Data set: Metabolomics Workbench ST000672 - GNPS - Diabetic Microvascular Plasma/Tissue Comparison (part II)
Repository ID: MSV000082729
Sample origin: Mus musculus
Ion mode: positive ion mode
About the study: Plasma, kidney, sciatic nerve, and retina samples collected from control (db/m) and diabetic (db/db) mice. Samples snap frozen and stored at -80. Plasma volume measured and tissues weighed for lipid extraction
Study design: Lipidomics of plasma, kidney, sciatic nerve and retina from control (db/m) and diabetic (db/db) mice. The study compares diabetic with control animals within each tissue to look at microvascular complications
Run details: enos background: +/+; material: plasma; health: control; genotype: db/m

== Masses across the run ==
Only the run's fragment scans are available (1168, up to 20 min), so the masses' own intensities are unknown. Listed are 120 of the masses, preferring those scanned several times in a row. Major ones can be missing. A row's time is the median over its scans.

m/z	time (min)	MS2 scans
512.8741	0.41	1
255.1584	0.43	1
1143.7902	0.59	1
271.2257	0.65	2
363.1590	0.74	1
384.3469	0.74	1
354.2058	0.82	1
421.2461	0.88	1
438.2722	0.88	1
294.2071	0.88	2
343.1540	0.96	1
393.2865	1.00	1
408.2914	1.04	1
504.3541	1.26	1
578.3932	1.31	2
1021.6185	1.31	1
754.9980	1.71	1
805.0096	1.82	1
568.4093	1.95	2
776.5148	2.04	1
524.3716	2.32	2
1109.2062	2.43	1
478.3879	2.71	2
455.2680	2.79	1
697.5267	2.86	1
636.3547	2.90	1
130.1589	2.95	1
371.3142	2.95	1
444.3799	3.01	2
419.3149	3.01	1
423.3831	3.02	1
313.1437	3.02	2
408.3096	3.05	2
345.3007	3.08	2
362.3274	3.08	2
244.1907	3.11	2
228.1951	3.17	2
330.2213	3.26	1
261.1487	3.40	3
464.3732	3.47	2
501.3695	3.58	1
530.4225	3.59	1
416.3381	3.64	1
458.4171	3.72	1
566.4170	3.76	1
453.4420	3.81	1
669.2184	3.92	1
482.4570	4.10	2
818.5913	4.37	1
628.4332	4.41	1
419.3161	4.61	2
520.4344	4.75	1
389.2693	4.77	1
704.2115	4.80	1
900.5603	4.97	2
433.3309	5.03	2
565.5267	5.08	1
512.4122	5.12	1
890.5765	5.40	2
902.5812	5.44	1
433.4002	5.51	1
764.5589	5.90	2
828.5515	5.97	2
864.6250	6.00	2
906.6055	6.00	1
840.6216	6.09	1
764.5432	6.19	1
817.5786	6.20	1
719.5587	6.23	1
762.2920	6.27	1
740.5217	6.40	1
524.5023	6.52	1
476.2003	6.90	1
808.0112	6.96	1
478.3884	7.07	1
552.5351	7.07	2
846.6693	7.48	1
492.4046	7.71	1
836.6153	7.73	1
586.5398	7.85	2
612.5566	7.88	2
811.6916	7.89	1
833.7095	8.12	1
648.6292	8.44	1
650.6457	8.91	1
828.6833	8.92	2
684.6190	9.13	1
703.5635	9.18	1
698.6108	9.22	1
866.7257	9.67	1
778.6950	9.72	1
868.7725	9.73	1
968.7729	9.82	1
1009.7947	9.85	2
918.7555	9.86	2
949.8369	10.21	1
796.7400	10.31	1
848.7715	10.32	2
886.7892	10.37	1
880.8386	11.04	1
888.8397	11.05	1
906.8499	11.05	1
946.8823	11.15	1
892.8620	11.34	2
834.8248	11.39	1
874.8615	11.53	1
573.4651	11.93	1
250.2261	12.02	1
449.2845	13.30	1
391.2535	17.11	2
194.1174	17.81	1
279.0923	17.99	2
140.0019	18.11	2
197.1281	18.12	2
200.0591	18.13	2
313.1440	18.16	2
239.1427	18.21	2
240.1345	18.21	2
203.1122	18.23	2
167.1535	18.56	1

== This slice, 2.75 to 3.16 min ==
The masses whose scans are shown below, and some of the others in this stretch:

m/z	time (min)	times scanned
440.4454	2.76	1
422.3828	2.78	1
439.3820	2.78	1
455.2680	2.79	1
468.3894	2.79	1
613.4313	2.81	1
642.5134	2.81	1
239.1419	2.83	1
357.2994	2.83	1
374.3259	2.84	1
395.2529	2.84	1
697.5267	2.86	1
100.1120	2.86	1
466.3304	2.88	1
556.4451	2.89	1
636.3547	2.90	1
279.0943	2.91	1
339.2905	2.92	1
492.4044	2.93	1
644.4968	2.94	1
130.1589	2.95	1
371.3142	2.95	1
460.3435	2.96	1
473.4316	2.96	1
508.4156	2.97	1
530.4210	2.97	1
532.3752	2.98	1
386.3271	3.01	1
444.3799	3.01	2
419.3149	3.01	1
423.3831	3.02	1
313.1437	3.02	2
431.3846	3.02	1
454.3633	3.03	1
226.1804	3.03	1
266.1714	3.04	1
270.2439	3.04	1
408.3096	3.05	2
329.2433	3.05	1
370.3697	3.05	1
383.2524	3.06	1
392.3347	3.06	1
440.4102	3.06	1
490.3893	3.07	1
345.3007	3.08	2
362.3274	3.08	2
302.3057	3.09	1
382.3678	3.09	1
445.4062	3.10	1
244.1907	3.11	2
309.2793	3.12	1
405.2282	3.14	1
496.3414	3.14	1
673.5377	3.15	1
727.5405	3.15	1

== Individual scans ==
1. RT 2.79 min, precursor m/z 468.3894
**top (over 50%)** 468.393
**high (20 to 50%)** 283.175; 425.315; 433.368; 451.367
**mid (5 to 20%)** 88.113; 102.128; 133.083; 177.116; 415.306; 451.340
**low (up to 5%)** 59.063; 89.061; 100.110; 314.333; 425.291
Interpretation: Ion formula probably C24H54NO7+.

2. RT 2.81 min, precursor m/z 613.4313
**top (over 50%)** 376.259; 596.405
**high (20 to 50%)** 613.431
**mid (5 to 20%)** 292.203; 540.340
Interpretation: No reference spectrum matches. Ranked ion formulas (unconfirmed): C33H58N4NaO5+ 0.36. Losses from the precursor: NH3 to 596.405.

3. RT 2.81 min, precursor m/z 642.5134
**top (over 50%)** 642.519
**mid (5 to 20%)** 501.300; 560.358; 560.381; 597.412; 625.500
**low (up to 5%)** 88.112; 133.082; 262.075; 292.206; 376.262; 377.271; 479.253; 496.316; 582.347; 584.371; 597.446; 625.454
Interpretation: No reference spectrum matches. No formula scored well. Low-mass fragments fit 88.112 C5H14N+.

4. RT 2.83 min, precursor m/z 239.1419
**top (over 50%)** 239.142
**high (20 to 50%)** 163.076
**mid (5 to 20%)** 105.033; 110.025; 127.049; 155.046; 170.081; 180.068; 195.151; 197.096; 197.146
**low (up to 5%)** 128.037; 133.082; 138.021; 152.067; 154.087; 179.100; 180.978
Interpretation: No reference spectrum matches. No formula scored well. Losses from the precursor: C3H6 to 197.096, CO2 to 195.151, C3H9N to 180.068.

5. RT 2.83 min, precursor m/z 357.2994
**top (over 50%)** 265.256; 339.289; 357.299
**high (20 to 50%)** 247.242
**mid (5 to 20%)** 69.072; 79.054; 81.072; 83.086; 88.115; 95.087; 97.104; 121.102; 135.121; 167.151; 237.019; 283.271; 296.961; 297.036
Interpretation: Ion formula probably C21H41O4+. This scan alone may not settle the call.

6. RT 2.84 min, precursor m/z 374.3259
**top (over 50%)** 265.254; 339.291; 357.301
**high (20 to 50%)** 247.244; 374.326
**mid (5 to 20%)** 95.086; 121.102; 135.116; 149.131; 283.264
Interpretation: [M+NH4]+ of MG 18:1, C21H40O4. Confidence 0.91.
Peaks:
95.086 C7H11+
121.102 C9H13+
247.244 C18H31+
265.254 C18H33O+
283.264 C18H35O2+ (C3H9NO2 lost)
339.291 C21H39O3+ (H2O + NH3 lost)
357.301 C21H41O4+ (NH3 lost)
374.326 C21H44NO4+ precursor

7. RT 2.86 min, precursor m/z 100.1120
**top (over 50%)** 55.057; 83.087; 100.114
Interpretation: Ion formula probably C6H14N+. This scan alone may not settle the call.

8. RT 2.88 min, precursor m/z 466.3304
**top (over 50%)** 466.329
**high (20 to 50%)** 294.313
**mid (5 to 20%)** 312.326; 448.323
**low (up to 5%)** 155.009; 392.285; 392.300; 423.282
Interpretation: Ion formula C23H49NO6P+; adduct and structure open. This scan alone may not settle the call.

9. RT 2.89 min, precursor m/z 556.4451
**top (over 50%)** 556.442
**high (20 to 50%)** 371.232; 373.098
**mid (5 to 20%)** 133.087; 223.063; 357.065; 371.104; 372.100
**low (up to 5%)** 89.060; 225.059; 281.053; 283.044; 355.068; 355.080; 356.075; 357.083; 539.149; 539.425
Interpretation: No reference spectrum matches. No formula scored well. Low-mass fragments fit 133.087 C6H13O3+, 89.060 C4H9O2+. Commonly read as 133.087 (polyethylene glycol unit), though other structures fit.

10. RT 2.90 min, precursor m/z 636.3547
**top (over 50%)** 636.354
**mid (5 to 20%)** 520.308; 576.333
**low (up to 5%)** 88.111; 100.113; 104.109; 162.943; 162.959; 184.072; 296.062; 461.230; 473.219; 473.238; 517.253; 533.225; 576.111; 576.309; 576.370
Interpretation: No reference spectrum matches. No formula scored well. Losses from the precursor: C2H4O2 to 576.333. Low-mass fragments fit 100.113 C6H14N+.

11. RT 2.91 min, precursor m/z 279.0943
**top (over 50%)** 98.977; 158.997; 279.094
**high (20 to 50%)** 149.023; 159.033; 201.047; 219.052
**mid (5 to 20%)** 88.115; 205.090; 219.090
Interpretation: Ion formula C18H16OP+; adduct and structure open. Much of the strong signal is not assigned to this ion.

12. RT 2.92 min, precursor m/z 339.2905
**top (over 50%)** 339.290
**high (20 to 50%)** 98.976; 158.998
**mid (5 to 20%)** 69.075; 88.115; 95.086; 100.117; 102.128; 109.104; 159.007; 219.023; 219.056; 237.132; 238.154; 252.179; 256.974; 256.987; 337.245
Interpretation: Ion formula probably C21H39O3+.

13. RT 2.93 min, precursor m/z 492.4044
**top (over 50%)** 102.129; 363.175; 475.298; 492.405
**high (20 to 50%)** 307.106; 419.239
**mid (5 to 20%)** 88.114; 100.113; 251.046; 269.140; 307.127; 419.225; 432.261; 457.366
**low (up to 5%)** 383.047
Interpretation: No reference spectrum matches. No formula scored well. Losses from the precursor: H2O + NH3 to 457.366. Low-mass fragments fit 102.129 C6H16N+, 100.113 C6H14N+.

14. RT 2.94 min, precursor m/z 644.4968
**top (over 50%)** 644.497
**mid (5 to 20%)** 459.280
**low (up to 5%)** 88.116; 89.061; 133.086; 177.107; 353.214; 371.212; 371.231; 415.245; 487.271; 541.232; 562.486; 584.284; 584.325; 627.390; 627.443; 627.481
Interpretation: Ion formula probably C32H70NO11+. Confidence 0.52.
Structure candidates for C32H66O11 [M+NH4]+, most likely first:
CCCCCCCCCCCCOCCOCCOCCOCCOCCOCCOCCOCCOCCOCCO, p=0.39
not listed, p=0.61
Peaks:
133.086 C6H13O3+
459.280 C20H43O11+
644.497 C32H70NO11+ precursor

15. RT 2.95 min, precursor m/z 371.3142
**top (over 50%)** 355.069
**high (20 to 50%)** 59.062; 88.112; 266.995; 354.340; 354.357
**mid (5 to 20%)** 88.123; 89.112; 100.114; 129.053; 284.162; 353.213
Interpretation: Ion formula probably C22H43O4+. This scan alone may not settle the call. Much of the strong signal is not assigned to this ion.

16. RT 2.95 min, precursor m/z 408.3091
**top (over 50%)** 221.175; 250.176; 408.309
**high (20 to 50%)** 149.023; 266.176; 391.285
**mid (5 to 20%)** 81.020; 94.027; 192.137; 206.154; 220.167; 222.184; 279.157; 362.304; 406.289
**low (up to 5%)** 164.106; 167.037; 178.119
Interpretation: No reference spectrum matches. No formula scored well. Losses from the precursor: NH3 to 391.285, CH2O2 to 362.304.

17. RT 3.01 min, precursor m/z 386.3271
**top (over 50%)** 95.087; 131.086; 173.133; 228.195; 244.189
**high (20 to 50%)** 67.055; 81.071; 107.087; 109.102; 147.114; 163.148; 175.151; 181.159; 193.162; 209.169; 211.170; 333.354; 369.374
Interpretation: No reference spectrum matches. No formula scored well. Low-mass fragments fit 173.133 C13H17+, 163.148 C12H19+, 131.086 C10H11+, 109.102 C8H13+, 107.087 C8H11+, 81.071 C6H9+, 67.055 C5H7+.

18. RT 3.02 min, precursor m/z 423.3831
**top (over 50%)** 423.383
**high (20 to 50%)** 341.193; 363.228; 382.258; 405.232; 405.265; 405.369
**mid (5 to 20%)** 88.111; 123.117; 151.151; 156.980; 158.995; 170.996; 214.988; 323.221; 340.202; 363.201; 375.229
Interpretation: Ion formula C27H51O3+; adduct and structure open. This ion alone may not settle the call.

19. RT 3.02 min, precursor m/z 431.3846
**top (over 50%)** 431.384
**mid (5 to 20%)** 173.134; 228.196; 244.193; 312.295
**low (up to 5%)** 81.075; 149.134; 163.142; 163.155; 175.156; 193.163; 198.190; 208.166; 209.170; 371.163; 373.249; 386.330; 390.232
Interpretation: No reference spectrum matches. No formula scored well. Low-mass fragments fit 173.134 C13H17+.

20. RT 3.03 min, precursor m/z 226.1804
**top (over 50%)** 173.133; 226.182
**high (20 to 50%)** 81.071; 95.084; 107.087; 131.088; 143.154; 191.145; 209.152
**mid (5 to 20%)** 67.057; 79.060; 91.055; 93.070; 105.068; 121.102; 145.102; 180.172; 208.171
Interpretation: Ion formula C13H24NO2+; adduct and structure open. This scan alone may not settle the call.

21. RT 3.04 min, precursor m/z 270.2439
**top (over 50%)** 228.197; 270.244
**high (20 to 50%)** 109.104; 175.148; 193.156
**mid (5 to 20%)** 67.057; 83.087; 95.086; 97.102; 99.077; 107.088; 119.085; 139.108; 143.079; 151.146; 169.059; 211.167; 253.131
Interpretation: Ion formula C16H32NO2+; adduct and structure open. This scan alone may not settle the call. Confidence 0.95.
Peaks:
83.087 C6H11+
95.086 C7H11+
97.102 C7H13+
175.148 C13H19+
228.197 C13H26NO2+ (C3H6 lost)
270.244 C16H32NO2+ precursor

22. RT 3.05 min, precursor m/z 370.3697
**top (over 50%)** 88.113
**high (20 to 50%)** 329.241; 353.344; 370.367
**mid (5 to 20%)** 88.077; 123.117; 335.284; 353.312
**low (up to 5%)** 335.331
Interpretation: Ion formula C23H48NO2+; adduct and structure open. This scan alone may not settle the call. Confidence 0.96.
Peaks:
88.113 C5H14N+
123.117 C9H15+
335.331 C23H43O+ (H2O + NH3 lost)
353.344 C23H45O2+ (NH3 lost)
370.367 C23H48NO2+ precursor

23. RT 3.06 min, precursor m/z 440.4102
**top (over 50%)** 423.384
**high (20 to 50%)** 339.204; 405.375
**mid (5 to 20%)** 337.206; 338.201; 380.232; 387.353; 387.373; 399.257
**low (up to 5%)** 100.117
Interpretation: C27H54NO3+; most likely C27H50O3 as [M+NH4]+. No structure assigned. Confidence 0.73.
Structure candidates for C27H50O3 [M+NH4]+, most likely first:
CCCCCCCCC=CCCCCCCCCCCCCC1C(=O)OC(C)C1O (in silico), p=0.05
2-methoxyhexacosa-5,9-dienoic Acid, CCCCCCCCCCCCCCCCC=CCCC=CCCC(OC)C(=O)O, p=0.05
O=C1CCCCCCCCCCCCCCCCCCCCCC(=O)OCCCC1 (in silico), p=0.03
not listed, p=0.87
Peaks:
405.375 C27H49O2+ (H2O + NH3 lost)
423.384 C27H51O3+ (NH3 lost)

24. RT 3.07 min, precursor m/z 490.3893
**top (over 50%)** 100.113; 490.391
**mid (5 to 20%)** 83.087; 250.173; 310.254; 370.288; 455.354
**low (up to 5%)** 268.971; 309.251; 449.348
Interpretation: Ion formula probably C30H52NO4+. Confidence 0.51. Class: Steroids and steroid derivatives.
Peaks:
100.113 C6H14N+
370.288 C25H38O2+•
455.354 C30H47O3+ (H2O + NH3 lost)
490.391 C30H52NO4+ precursor

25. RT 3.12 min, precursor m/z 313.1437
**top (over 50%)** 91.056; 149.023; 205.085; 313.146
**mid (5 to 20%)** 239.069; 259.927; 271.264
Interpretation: Ion formula C19H21O4+; adduct and structure open. This scan alone may not settle the call.

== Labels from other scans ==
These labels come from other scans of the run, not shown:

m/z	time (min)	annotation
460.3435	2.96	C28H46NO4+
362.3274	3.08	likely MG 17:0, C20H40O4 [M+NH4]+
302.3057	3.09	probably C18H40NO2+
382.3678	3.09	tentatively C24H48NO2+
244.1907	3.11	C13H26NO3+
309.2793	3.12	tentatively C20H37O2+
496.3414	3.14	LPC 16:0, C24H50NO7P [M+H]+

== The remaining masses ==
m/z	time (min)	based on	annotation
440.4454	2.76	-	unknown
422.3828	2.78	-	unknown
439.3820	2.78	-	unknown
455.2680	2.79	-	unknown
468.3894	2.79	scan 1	tentatively C24H54NO7+
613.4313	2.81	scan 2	unknown
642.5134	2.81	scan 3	unknown
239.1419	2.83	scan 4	unknown
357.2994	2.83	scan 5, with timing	probably [M+H]+ of the molecule that gives 374.3259 (MG 18:1)
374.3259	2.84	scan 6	MG 18:1, C21H40O4 [M+NH4]+
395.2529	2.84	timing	probably [M+K]+ of the molecule that gives 374.3259 (MG 18:1)
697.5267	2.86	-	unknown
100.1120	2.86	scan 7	tentatively C6H14N+
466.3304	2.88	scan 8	probably C23H49NO6P+
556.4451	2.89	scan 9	unknown
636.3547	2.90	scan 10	unknown
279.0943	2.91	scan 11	probably C18H16OP+ (the spectrum may be mixed)
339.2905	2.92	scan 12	tentatively C21H39O3+
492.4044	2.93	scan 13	unknown
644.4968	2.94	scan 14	tentatively C32H70NO11+
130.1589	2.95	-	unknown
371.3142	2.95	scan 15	tentatively C22H43O4+ (the spectrum may be mixed)
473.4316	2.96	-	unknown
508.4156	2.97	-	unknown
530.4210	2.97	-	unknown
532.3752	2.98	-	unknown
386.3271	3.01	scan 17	unknown
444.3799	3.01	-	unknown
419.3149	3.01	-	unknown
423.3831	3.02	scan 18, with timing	probably [M+H]+ of the molecule that gives 440.4102 (C27H50O3)
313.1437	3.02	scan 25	probably C19H21O4+
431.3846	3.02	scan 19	unknown
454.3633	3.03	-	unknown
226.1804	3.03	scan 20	probably C13H24NO2+
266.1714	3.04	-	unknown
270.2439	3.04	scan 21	probably C16H32NO2+
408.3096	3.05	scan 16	unknown
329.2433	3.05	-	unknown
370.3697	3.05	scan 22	probably C23H48NO2+
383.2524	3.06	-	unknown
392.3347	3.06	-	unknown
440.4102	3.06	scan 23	probably C27H50O3 [M+NH4]+
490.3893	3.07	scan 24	tentatively C30H52NO4+
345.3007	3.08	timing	probably [M+H]+ of the molecule that gives 362.3274 (likely MG 17:0)
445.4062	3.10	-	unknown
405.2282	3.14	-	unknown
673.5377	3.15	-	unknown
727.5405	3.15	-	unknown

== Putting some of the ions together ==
- At 2.84 min, 3 masses probably come from one molecule, MG 18:1 (C21H40O4): 374.3259 [M+NH4]+, 357.2994 [M+H]+ and 395.2529 [M+K]+.
- At 3.06 min, 2 masses probably come from one molecule, C27H50O3: 440.4102 [M+NH4]+ and 423.3831 [M+H]+.
- At 3.08 min, 2 masses probably come from one molecule, likely MG 17:0 (C20H40O4): 362.3274 [M+NH4]+ and 345.3007 [M+H]+.